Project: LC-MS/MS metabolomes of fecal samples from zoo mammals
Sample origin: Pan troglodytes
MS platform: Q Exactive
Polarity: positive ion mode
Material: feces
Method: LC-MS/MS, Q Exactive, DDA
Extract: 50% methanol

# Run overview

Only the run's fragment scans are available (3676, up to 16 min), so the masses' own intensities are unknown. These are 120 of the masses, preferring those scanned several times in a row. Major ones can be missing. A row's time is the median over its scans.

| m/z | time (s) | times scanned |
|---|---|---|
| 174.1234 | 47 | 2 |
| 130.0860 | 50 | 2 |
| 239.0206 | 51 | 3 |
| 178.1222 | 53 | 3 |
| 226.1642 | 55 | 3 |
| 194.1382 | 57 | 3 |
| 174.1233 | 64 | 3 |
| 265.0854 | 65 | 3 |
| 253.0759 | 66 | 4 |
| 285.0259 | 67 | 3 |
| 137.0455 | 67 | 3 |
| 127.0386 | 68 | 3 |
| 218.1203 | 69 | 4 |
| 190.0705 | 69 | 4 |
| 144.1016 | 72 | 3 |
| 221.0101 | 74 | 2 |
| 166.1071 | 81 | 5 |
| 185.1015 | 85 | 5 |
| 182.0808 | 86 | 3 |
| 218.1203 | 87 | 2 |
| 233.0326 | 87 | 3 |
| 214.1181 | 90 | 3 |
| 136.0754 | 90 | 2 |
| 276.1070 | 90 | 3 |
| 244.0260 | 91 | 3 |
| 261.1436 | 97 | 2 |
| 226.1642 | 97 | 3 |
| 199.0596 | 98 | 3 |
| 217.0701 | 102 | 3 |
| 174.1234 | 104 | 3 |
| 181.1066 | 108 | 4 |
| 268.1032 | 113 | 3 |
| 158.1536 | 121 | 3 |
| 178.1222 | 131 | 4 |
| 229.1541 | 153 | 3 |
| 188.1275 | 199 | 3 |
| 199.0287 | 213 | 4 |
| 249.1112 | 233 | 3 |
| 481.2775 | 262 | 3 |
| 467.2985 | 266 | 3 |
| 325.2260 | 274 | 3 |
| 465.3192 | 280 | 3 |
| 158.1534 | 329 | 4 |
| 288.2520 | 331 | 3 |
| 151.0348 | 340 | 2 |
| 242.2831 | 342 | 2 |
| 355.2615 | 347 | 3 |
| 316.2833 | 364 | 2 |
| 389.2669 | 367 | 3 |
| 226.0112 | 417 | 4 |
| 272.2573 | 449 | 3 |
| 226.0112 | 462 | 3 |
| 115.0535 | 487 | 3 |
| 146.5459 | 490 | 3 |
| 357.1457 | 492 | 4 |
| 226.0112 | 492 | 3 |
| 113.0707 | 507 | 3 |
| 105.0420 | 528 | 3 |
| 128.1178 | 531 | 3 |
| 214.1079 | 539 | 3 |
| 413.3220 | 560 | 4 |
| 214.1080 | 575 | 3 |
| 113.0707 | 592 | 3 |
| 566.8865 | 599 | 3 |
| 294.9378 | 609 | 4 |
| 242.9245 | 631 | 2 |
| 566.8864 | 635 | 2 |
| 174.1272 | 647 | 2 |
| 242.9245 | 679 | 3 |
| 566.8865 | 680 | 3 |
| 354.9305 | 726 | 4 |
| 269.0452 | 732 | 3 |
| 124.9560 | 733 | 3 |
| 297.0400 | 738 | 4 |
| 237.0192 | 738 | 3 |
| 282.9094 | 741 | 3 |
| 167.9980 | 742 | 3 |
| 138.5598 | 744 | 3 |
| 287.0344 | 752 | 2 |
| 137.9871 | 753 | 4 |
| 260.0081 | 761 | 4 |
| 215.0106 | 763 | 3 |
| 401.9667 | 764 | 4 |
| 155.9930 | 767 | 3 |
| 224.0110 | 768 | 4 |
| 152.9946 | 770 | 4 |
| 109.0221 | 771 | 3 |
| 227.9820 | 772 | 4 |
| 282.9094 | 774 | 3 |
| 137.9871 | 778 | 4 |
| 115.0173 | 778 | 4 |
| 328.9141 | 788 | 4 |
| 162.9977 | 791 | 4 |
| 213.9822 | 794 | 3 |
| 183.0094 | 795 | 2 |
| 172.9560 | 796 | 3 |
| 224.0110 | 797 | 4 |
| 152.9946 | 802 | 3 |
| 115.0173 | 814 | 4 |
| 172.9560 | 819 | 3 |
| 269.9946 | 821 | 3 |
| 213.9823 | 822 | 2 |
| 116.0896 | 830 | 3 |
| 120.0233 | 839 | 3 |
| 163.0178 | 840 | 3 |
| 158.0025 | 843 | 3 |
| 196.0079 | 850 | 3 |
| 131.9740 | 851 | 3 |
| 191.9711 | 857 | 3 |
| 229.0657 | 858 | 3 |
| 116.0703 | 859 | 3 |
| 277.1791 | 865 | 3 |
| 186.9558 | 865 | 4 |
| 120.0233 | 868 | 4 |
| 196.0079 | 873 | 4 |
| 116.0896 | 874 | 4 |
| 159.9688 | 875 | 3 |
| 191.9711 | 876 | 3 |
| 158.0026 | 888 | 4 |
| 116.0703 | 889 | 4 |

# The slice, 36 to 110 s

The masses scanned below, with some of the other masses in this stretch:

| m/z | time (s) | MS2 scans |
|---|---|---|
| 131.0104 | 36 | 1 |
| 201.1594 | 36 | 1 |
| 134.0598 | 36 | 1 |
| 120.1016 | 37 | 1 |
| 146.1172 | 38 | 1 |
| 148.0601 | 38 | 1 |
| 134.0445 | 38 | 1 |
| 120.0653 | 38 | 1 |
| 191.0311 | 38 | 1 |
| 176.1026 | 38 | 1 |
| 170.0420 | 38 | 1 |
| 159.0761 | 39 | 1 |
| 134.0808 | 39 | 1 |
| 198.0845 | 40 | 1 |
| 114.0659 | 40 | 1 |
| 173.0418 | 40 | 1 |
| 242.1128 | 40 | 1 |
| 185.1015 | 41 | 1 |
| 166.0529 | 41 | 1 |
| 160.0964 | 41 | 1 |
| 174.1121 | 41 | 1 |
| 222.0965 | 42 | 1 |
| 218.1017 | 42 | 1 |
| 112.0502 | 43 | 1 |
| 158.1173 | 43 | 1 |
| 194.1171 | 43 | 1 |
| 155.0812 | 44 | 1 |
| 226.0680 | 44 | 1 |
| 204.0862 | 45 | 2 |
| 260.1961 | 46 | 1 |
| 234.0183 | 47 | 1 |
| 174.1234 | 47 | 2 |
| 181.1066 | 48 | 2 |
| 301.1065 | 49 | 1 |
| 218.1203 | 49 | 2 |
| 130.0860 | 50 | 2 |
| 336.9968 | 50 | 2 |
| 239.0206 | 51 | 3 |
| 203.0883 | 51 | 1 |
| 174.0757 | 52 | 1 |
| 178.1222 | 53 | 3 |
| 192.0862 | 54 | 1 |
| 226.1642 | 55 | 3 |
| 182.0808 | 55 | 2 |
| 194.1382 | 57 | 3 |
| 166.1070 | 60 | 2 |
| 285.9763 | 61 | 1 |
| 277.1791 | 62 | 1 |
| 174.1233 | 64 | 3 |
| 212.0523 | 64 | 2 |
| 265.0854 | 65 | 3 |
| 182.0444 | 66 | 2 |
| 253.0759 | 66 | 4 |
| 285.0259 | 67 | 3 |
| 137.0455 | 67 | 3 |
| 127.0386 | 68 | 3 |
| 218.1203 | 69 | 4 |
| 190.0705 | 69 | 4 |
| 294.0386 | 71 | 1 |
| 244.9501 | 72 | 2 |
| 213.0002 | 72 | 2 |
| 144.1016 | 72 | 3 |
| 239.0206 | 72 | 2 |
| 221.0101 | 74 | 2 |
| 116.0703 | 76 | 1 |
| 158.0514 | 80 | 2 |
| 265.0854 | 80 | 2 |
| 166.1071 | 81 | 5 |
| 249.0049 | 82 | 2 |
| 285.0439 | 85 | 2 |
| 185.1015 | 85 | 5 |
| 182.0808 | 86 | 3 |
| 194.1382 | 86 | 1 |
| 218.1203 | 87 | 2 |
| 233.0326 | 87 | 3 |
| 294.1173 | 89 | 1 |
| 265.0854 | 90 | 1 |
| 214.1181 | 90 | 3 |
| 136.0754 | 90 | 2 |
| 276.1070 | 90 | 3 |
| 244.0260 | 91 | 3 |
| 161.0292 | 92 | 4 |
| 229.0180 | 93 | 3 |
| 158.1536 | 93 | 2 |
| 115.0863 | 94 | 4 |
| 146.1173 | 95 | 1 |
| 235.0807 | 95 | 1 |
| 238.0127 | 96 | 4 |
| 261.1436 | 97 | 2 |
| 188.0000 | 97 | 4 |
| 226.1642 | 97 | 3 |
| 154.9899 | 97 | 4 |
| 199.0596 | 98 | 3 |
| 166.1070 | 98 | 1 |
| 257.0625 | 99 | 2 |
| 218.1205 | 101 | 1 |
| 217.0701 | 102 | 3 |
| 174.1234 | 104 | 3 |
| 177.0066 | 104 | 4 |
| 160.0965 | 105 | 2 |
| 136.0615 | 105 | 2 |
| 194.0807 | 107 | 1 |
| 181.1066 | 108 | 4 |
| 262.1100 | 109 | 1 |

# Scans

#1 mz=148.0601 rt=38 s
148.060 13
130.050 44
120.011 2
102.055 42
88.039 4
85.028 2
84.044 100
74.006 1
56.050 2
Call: Putatively glutamic acid (C5H9NO4, [M+H]+): NC(CCC(=O)O)C(=O)O Stereochemistry is not determined.
Peak assignments: 56.050 = C3H6N+ | 84.044 = C4H6NO+ | 85.028 = C4H5O2+ | 102.055 = C4H8NO2+ | 130.050 = C5H8NO3+ | 148.060 = C5H10NO4+ (precursor)

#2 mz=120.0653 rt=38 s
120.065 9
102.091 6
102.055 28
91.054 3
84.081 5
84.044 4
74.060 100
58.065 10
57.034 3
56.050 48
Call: Ion C4H10NO3+, likely [M+H]+ of C4H9NO3; structure open.
Candidates for C4H9NO3 [M+H]+, with the chance of each: threonine, CC(O)C(N)C(=O)O 0.16 | none of these 0.84
Peak assignments: 56.050 = C3H6N+ | 58.065 = C3H8N+ | 74.060 = C3H8NO+ | 102.055 = C4H8NO2+ | 120.065 = C4H10NO3+ (precursor)

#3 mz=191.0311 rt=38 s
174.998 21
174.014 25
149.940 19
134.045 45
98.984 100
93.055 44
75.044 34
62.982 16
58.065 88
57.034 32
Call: Composition C3H12O7P+; not identified further. Another ion of the same compound would help confirm this.

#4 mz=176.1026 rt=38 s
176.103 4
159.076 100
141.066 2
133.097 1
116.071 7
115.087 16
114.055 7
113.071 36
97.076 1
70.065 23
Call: Putatively Citrulline (C6H13N3O3, [M+H]+): NC(=O)NCCCC(N)C(=O)O.
Peak assignments: 70.065 = C4H8N+ | 97.076 = C5H9N2+ | 113.071 = C5H9N2O+ | 114.055 = C5H8NO2+ | 115.087 = C5H11N2O+ | 116.071 = C5H10NO2+ (piece *CCCC(N)C(=O)O) | 133.097 = C5H13N2O2+ | 141.066 = C6H9N2O2+ | 159.076 = C6H11N2O3+ | 176.103 = C6H14N3O3+ (precursor)

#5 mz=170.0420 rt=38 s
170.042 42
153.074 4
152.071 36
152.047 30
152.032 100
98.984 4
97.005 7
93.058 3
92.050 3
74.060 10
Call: Appears at about the same time as scan 1, and the two masses fit one molecule, C5H9NO4, as [M+H]+ there and [M+Na]+ here. [M+Na]+ of C5H9NO4, probably glutamic acid, NC(CCC(=O)O)C(=O)O.
Candidates for C5H9NO4 [M+Na]+, with the chance of each: glutamic acid, NC(CCC(=O)O)C(=O)O 0.89 | none of these 0.11
Peak assignments: 74.060 = C3H8NO+ | 152.032 = C5H7NNaO3+ | 170.042 = C5H9NNaO4+ (precursor)

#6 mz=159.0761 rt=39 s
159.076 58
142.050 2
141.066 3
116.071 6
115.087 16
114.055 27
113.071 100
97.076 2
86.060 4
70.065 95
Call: Appears at about the same time as scan 4, and together they fit one molecule, C6H13N3O3, as [M+H]+ there and [M+H-NH3]+ here. That would make the ion C6H11N2O3+.
Peak assignments: 70.065 = C4H8N+ | 113.071 = C5H9N2O+ | 114.055 = C5H8NO2+ | 115.087 = C5H11N2O+ | 116.071 = C5H10NO2+ | 159.076 = C6H11N2O3+ (precursor)

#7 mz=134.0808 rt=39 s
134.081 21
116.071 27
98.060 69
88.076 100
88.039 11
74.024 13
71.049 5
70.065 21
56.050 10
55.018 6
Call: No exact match. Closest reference: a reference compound, CCCNC(C(=O)O)C(C)O ([M+H]+ 162.1125), shifted by -28.0313 (-C2H4). That gives C5H11NO3 ([M+H]+). The formula is firmer than the structure.
Peak assignments: 56.050 = C3H6N+ | 70.065 = C4H8N+ | 74.024 = C2H4NO2+ | 88.039 = C3H6NO2+ | 88.076 = C4H10NO+ | 98.060 = C5H8NO+ | 116.071 = C5H10NO2+ | 134.081 = C5H12NO3+ (precursor)

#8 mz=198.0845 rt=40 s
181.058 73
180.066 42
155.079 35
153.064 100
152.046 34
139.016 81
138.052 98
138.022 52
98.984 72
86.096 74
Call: Appears at about the same time as scan 4, and the two masses fit one molecule, C6H13N3O3, as [M+H]+ there and [M+Na]+ here. Without that clue: Neutral losses: NH3 to 181.058, HNCO to 155.079, CH3NO to 153.064.

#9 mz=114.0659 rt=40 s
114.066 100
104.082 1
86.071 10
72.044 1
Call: [M+H]+ of C4H7N3O, probably Creatinine, CN1CC(=O)NC1=N.
Candidates, with the chance of each: Creatinine, CN1CC(=O)NC1=N as [M+H]+ 0.71 | Creatine, CN(CC(=O)O)C(=N)N as [M+H-H2O]+ 0.05 | none of these 0.24
Peak assignments: 72.044 = C3H6NO+ | 86.071 = C3H8N3+ | 114.066 = C4H8N3O+ (precursor)

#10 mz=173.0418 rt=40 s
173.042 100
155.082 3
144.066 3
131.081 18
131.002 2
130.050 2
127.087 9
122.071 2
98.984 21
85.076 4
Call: No confident match or formula.

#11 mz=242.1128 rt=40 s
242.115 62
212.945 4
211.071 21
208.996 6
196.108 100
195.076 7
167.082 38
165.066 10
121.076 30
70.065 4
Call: Ion C10H16N3O4+, likely [M+H]+ of C10H15N3O4; structure open. Class: Carboxylic acids and derivatives.
Peak assignments: 70.065 = C4H8N+ | 121.076 = C7H9N2+ | 165.066 = C8H9N2O2+ | 167.082 = C8H11N2O2+ | 195.076 = C9H11N2O3+ | 196.108 = C9H14N3O2+ | 211.071 = C9H11N2O4+ | 242.115 = C10H16N3O4+ (precursor)

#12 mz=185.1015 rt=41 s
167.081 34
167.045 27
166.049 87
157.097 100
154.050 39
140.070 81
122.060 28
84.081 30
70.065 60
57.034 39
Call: Low-mass fragments fit 157.097 C7H13N2O2+, 140.070 C7H10NO2+, 84.081 C5H10N+, 70.065 C4H8N+, 57.034 C3H5O+. Often a marker: 84.081 (lysine or pipecolate immonium), 70.065 (proline immonium); isomers are possible.

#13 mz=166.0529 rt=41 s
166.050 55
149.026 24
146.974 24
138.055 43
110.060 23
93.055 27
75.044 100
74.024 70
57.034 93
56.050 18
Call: [M+H]+ of C5H11NO3S; best candidate, uncertain: Methionine sulfoxide, C[S+]([O-])CCC(N)C(=O)O.
Candidates for C5H11NO3S [M+H]+, with the chance of each: Methionine sulfoxide, C[S+]([O-])CCC(N)C(=O)O 0.53 | none of these 0.47
Peak assignments: 56.050 = C3H6N+ | 57.034 = C3H5O+ | 74.024 = C2H4NO2+ | 75.044 = C3H7O2+ | 93.055 = C3H9O3+ | 149.026 = C5H9O3S+

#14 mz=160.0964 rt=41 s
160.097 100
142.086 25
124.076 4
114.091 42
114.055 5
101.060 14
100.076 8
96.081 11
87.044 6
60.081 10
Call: Level 3: related to the [M+H]+ ion of N-butyrylglycine, CCCC(=O)NCC(=O)O, with +CH2 (+14.0157 Da). Ion C7H14NO3+, neutral C7H13NO3. The formula is firmer than the structure.
Peak assignments: 87.044 = C4H7O2+ | 96.081 = C6H10N+ | 100.076 = C5H10NO+ | 101.060 = C5H9O2+ | 114.055 = C5H8NO2+ | 114.091 = C6H12NO+ | 124.076 = C7H10NO+ | 142.086 = C7H12NO2+ | 160.097 = C7H14NO3+ (precursor)

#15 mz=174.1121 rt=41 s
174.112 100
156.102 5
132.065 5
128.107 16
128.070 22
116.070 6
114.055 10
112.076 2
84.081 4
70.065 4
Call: Ion C8H16NO3+, likely [M+H]+ of C8H15NO3; structure open.
Peak assignments: 70.065 = C4H8N+ | 84.081 = C5H10N+ | 112.076 = C6H10NO+ | 114.055 = C5H8NO2+ | 116.070 = C5H10NO2+ | 128.070 = C6H10NO2+ | 128.107 = C7H14NO+ | 132.065 = C5H10NO3+ | 156.102 = C8H14NO2+ | 174.112 = C8H16NO3+ (precursor)

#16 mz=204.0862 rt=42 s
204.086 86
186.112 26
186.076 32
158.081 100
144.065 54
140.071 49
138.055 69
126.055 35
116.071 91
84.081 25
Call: Composition C8H14NO5+; not identified further.
Peak assignments: 84.081 = C5H10N+ | 116.071 = C5H10NO2+ | 126.055 = C6H8NO2+ | 138.055 = C7H8NO2+ | 140.071 = C7H10NO2+ | 144.065 = C6H10NO3+ | 158.081 = C7H12NO3+ | 186.076 = C8H12NO4+ | 204.086 = C8H14NO5+ (precursor)

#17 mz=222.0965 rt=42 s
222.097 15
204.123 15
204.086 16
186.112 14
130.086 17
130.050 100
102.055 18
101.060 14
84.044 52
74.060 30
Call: Ion C8H16NO6+, likely [M+H]+ of C8H15NO6; structure open.
Candidates for C8H15NO6 [M+H]+, with the chance of each: CC(NC(CCC(=O)O)C(=O)O)C(O)O (in silico) 0.14 | 2-amino-5-(2,3-dihydroxypropoxy)-5-oxopentanoic acid, NC(CCC(=O)OCC(O)CO)C(=O)O (in silico) 0.06 | 2-amino-5-(1,3-dihydroxypropan-2-yloxy)-5-oxopentanoic acid, NC(CCC(=O)OC(CO)CO)C(=O)O 0.05 | CC(O)C(NC(=O)CC(O)CO)C(=O)O (in silico) 0.03 | none of these 0.72
Peak assignments: 74.060 = C3H8NO+ | 84.044 = C4H6NO+ | 101.060 = C5H9O2+ | 102.055 = C4H8NO2+ | 130.050 = C5H8NO3+ | 130.086 = C6H12NO2+ | 204.086 = C8H14NO5+ | 222.097 = C8H16NO6+ (precursor)

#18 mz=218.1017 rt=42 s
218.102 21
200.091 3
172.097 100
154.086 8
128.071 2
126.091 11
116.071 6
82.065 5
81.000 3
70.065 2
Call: Ion C9H16NO5+, likely [M+H]+ of C9H15NO5; structure open.
Peak assignments: 82.065 = C5H8N+ | 116.071 = C5H10NO2+ | 126.091 = C7H12NO+ | 154.086 = C8H12NO2+ | 172.097 = C8H14NO3+ | 218.102 = C9H16NO5+ (precursor)

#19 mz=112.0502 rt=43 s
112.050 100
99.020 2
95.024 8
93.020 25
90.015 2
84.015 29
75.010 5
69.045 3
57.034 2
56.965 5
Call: Ion C4H6N3O+, likely [M+H]+ of C4H5N3O; structure open.

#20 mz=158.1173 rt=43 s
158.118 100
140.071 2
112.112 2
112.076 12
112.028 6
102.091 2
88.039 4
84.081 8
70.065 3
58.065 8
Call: Ion C8H16NO2+, likely [M+H]+ of C8H15NO2; structure open.
Peak assignments: 58.065 = C3H8N+ | 70.065 = C4H8N+ | 84.081 = C5H10N+ | 88.039 = C3H6NO2+ | 102.091 = C5H12NO+ | 112.076 = C6H10NO+ | 112.112 = C7H14N+ | 158.118 = C8H16NO2+ (precursor)

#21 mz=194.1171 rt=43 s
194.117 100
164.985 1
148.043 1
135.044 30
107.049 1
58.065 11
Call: Tentatively (4-carboxyphenyl)methyl-trimethylazanium, C[N+](C)(C)Cc1ccc(C(=O)O)cc1 or a related isomer (C11H16NO2, [M]+).
Candidates for C11H16NO2 [M]+, with the chance of each: (4-carboxyphenyl)methyl-trimethylazanium, C[N+](C)(C)Cc1ccc(C(=O)O)cc1 0.50 | (3-carboxyphenyl)methyl-trimethylazanium, C[N+](C)(C)Cc1cccc(C(=O)O)c1 0.06 | none of these 0.44
Peak assignments: 58.065 = C3H8N+ | 135.044 = C8H7O2+ | 194.117 = C11H16NO2+ (precursor)

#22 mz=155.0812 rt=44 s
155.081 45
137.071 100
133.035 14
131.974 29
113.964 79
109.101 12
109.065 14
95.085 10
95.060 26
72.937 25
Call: Ion C7H11N2O2+, likely [M+H]+ of C7H10N2O2; structure open.

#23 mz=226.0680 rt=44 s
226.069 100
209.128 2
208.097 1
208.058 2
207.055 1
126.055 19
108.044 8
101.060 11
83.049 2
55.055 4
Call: Composition C8H13NNaO5+; not identified further. Another ion of the same compound would help confirm this.
Peak assignments: 55.055 = C4H7+ | 83.049 = C5H7O+ | 101.060 = C5H9O2+ | 108.044 = C6H6NO+ | 126.055 = C6H8NO2+ | 208.058 = C8H11NNaO4+ | 226.069 = C8H13NNaO5+ (precursor)

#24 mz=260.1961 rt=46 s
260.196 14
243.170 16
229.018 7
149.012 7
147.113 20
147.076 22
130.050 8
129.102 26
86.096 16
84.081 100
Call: Ion C12H26N3O3+, likely [M+H]+ of C12H25N3O3; structure open.
Peak assignments: 84.081 = C5H10N+ | 86.096 = C5H12N+ | 129.102 = C6H13N2O+ | 130.050 = C5H8NO3+ | 147.076 = C5H11N2O3+ | 147.113 = C6H15N2O2+ | 243.170 = C12H23N2O3+ | 260.196 = C12H26N3O3+ (precursor)

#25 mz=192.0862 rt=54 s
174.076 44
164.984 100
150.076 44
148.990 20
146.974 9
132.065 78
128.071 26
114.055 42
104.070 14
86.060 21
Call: Ion C7H14NO5+, likely [M+H]+ of C7H13NO5; structure open.
Peak assignments: 86.060 = C4H8NO+ | 104.070 = C4H10NO2+ | 114.055 = C5H8NO2+ | 128.071 = C6H10NO2+ | 132.065 = C5H10NO3+ | 150.076 = C5H12NO4+ | 174.076 = C7H12NO4+

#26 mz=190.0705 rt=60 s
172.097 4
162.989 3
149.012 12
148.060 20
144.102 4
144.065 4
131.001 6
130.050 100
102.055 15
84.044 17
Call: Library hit: N-acetyl-dl-glutamic acid; C7H11NO5; [M+H]+; CC(O)=NC(CCC(=O)O)C(=O)O.
Peak assignments: 84.044 = C4H6NO+ | 102.055 = C4H8NO2+ | 130.050 = C5H8NO3+ (piece *CC(N=C(C)O)C(=O)O) | 144.065 = C6H10NO3+ | 148.060 = C5H10NO4+

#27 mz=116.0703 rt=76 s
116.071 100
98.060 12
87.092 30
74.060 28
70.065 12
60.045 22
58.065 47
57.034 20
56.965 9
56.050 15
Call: Ion C5H10NO2+, likely [M+H]+ of C5H9NO2; structure open.
Peak assignments: 56.050 = C3H6N+ | 57.034 = C3H5O+ | 58.065 = C3H8N+ | 60.045 = C2H6NO+ | 70.065 = C4H8N+ | 74.060 = C3H8NO+ | 98.060 = C5H8NO+ | 116.071 = C5H10NO2+ (precursor)

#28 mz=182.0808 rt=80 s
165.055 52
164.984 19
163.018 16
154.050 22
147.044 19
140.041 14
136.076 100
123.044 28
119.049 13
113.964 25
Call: [M+H]+ of C9H11NO3, probably Tyrosine, NC(Cc1ccc(O)cc1)C(=O)O.
Candidates for C9H11NO3 [M+H]+, with the chance of each: Tyrosine, NC(Cc1ccc(O)cc1)C(=O)O 0.76 | none of these 0.24
Peak assignments: 119.049 = C8H7O+ | 123.044 = C7H7O2+ | 136.076 = C8H10NO+ tyrosine immonium | 147.044 = C9H7O2+ | 154.050 = C7H8NO3+ | 165.055 = C9H9O3+

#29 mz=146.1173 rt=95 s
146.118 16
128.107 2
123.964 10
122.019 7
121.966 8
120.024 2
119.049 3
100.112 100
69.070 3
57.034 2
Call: Composition C7H16NO2+; not identified further.
Peak assignments: 100.112 = C6H14N+ | 146.118 = C7H16NO2+ (precursor)

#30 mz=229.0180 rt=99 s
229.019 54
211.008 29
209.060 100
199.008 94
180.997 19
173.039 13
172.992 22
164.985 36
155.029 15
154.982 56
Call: Neutral losses: H2O to 211.008, CH2O to 199.008.

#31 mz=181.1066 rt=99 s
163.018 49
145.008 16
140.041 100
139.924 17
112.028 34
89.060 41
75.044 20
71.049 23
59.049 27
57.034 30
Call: Ion C7H17O5+, likely [M+H]+ of C7H16O5; structure open. Much of the strong signal is not assigned to this ion.

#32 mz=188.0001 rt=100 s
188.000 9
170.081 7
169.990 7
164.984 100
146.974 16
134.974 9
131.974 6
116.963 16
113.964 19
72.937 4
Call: Reads as inorganic or metal-containing ion.

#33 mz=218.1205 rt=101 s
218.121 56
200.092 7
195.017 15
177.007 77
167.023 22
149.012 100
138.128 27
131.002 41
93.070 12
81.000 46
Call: Best ion formula, uncertain: C10H20NO2S+. Much of the strong signal is not assigned to this ion.

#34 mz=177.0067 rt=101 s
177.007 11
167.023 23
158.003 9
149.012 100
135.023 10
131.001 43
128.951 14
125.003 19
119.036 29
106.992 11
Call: Reads as metal adduct ion.

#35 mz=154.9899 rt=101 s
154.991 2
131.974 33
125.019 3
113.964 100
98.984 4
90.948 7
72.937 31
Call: Reads as inorganic or metal-containing ion.

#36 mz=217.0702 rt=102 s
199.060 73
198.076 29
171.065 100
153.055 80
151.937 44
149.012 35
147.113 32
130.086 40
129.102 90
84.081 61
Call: Neutral losses: H2O to 199.060, CH2O2 to 171.065, CH2O2 + H2O to 153.055. Low-mass fragments fit 153.055 C8H9O3+.

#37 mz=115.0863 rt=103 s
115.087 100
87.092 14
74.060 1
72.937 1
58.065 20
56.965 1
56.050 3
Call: [M+H]+ of C5H10N2O; best candidate, uncertain: 1,3-Dimethyl-2-imidazolidinone, CN1CCN(C)C1=O.
Candidates for C5H10N2O [M+H]+, with the chance of each: 1,3-Dimethyl-2-imidazolidinone, CN1CCN(C)C1=O 0.68 | 1-methylpiperazin-2-one, CN1CCNCC1=O 0.07 | none of these 0.25
Peak assignments: 56.050 = C3H6N+ | 58.065 = C3H8N+ | 87.092 = C4H11N2+ | 115.087 = C5H11N2O+ (precursor)

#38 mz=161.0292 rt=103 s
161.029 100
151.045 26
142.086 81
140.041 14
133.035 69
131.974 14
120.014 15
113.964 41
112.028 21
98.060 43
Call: Neutral losses: CO to 133.035.

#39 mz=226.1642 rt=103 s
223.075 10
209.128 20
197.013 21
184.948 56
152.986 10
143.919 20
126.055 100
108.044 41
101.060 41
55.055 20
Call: Low-mass fragments fit 55.055 C4H7+.

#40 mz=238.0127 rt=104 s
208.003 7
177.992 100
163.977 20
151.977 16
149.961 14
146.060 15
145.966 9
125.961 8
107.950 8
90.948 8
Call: Reads as inorganic or metal-containing ion.

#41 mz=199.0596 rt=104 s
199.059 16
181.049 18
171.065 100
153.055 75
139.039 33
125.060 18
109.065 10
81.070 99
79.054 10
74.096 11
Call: Composition C9H11O5+; not identified further.
Peak assignments: 79.054 = C6H7+ | 81.070 = C6H9+ | 109.065 = C7H9O+ | 125.060 = C7H9O2+ | 139.039 = C7H7O3+ | 153.055 = C8H9O3+ | 171.065 = C8H11O4+ | 181.049 = C9H9O4+ | 199.059 = C9H11O5+ (precursor)

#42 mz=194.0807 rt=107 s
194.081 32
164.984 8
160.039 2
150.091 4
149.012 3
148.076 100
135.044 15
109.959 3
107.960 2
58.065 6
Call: Composition C10H12NO3+; not identified further.
Peak assignments: 58.065 = C3H8N+ | 135.044 = C8H7O2+ | 148.076 = C9H10NO+ | 150.091 = C9H12NO+ | 194.081 = C10H12NO3+ (precursor)

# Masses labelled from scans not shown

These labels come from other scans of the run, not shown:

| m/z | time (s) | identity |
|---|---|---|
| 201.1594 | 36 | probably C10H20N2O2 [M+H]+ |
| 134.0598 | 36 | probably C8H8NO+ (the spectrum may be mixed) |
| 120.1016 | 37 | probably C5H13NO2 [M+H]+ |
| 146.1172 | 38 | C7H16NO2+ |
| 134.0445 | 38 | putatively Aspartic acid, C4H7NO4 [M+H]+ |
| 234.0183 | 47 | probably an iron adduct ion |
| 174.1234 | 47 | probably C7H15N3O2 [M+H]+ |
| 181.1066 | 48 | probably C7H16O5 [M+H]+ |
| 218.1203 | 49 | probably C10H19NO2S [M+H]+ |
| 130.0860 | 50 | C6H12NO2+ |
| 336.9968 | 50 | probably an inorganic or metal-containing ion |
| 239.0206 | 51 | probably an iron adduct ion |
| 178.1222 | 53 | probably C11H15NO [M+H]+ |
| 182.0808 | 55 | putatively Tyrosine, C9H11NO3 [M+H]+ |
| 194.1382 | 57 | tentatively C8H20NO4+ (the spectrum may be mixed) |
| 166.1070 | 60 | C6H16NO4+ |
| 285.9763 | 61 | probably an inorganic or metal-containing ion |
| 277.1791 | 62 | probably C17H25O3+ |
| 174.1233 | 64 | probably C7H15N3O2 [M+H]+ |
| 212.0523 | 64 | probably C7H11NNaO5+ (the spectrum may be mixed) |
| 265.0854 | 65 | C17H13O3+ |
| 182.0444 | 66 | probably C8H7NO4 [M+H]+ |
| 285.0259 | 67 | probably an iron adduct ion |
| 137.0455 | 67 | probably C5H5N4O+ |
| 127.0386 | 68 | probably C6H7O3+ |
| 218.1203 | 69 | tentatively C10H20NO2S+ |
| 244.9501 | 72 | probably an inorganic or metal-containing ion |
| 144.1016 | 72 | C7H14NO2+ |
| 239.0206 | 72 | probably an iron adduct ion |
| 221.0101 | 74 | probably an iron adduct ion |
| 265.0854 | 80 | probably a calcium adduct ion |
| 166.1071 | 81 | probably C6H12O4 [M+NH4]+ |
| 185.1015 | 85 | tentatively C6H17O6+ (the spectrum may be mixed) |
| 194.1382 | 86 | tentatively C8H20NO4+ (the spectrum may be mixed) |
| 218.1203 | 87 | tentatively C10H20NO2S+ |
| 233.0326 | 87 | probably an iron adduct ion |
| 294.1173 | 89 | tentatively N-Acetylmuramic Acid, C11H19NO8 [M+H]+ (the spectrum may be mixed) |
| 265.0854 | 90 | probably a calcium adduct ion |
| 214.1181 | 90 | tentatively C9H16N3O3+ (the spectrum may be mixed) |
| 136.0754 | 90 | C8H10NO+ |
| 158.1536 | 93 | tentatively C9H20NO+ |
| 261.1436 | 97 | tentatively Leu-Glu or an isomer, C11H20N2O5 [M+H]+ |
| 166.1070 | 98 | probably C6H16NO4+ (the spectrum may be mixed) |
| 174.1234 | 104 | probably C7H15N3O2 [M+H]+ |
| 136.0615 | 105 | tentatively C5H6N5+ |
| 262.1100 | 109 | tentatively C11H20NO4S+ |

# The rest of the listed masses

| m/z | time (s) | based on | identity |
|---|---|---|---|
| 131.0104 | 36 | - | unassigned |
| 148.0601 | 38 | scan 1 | putatively glutamic acid, C5H9NO4 [M+H]+ |
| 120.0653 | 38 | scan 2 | probably C4H9NO3 [M+H]+ |
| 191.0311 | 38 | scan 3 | probably C3H12O7P+ |
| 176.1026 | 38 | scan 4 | putatively Citrulline, C6H13N3O3 [M+H]+ |
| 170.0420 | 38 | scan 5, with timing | probably [M+Na]+ of the molecule that gives 148.0601 (putatively glutamic acid) |
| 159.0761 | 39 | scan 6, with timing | probably [M+H-NH3]+ of the molecule that gives 176.1026 (putatively Citrulline) |
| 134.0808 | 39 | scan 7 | probably C5H11NO3 [M+H]+ |
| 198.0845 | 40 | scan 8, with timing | probably [M+Na]+ of the molecule that gives 176.1026 (putatively Citrulline) |
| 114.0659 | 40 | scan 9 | likely Creatinine, C4H7N3O [M+H]+ |
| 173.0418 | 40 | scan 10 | unassigned |
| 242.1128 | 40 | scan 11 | probably C10H15N3O4 [M+H]+ |
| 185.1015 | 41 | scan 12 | unassigned |
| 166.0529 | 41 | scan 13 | tentatively Methionine sulfoxide, C5H11NO3S [M+H]+ |
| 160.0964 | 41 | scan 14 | probably C7H13NO3 [M+H]+ |
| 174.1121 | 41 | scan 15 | probably C8H15NO3 [M+H]+ |
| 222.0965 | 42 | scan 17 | probably C8H15NO6 [M+H]+ |
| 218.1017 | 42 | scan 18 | probably C9H15NO5 [M+H]+ |
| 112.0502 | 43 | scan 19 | probably C4H5N3O [M+H]+ |
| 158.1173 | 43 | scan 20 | probably C8H15NO2 [M+H]+ |
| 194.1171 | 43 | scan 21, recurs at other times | tentatively (4-carboxyphenyl)methyl-trimethylazanium or an isomer, C11H16NO2 [M]+, usually a lab contaminant (perhaps background, or a peak's tail) |
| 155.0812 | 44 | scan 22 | probably C7H10N2O2 [M+H]+ |
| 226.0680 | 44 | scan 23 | probably C8H13NNaO5+ |
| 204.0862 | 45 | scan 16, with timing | probably [M+H-H2O]+ of the molecule that gives 222.0965 (C8H15NO6) |
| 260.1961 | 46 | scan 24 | probably C12H25N3O3 [M+H]+ |
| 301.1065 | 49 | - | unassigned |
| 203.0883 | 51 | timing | probably [M+Na]+ of the molecule that gives 181.1066 (C7H16O5) |
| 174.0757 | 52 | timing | probably [M+H-H2O]+ of the molecule that gives 192.0862 (C7H13NO5) |
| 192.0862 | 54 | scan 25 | probably C7H13NO5 [M+H]+ |
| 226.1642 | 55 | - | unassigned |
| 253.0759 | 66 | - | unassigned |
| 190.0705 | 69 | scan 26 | putatively N-acetyl-dl-glutamic acid, C7H11NO5 [M+H]+ |
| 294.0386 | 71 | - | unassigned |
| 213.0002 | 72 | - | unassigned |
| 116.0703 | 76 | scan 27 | probably C5H9NO2 [M+H]+ |
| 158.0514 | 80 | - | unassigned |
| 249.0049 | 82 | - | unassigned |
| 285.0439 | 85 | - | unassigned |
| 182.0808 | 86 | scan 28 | likely Tyrosine, C9H11NO3 [M+H]+ |
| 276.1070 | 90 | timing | probably [M+H-H2O]+ of the molecule that gives 294.1173 (tentatively N-Acetylmuramic Acid) |
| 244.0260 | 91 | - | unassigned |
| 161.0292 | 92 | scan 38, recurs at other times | unassigned (perhaps background, or a peak's tail) |
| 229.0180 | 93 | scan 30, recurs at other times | unassigned (perhaps background, or a peak's tail) |
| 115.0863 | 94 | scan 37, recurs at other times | tentatively 1,3-Dimethyl-2-imidazolidinone, C5H10N2O [M+H]+ (perhaps background, or a peak's tail) |
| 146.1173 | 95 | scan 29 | C7H16NO2+ |
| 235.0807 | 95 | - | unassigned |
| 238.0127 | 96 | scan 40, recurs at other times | probably an inorganic or metal-containing ion (perhaps background, or a peak's tail) |
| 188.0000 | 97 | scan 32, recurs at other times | probably an inorganic or metal-containing ion (perhaps background, or a peak's tail) |
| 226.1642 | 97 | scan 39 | unassigned |
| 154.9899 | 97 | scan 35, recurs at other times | probably an inorganic or metal-containing ion (perhaps background, or a peak's tail) |
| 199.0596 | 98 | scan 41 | C9H11O5+ |
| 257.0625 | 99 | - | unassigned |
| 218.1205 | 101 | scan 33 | tentatively C10H20NO2S+ (the spectrum may be mixed) |
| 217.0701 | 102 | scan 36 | unassigned |
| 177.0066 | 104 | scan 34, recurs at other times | probably a metal adduct ion (perhaps background, or a peak's tail) |
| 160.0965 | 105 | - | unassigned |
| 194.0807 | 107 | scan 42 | C10H12NO3+ |
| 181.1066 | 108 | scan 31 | probably C7H16O5 [M+H]+ (the spectrum may be mixed) |

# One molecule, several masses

- At 38 s, 2 masses probably come from one molecule, putatively glutamic acid (C5H9NO4): 148.0601 [M+H]+ and 170.0420 [M+Na]+.
- At 38 s, 3 masses probably come from one molecule, putatively Citrulline (C6H13N3O3): 176.1026 [M+H]+, 198.0845 [M+Na]+ and 159.0761 [M+H-NH3]+.
- At 42 s, 2 masses probably come from one molecule, C8H15NO6: 222.0965 [M+H]+ and 204.0862 [M+H-H2O]+.
- At 48 s, 2 masses probably come from one molecule, C7H16O5: 181.1066 [M+H]+ and 203.0883 [M+Na]+.
- At 54 s, 2 masses probably come from one molecule, C7H13NO5: 192.0862 [M+H]+ and 174.0757 [M+H-H2O]+.
- At 89 s, 2 masses probably come from one molecule, tentatively N-Acetylmuramic Acid (C11H19NO8): 294.1173 [M+H]+ and 276.1070 [M+H-H2O]+.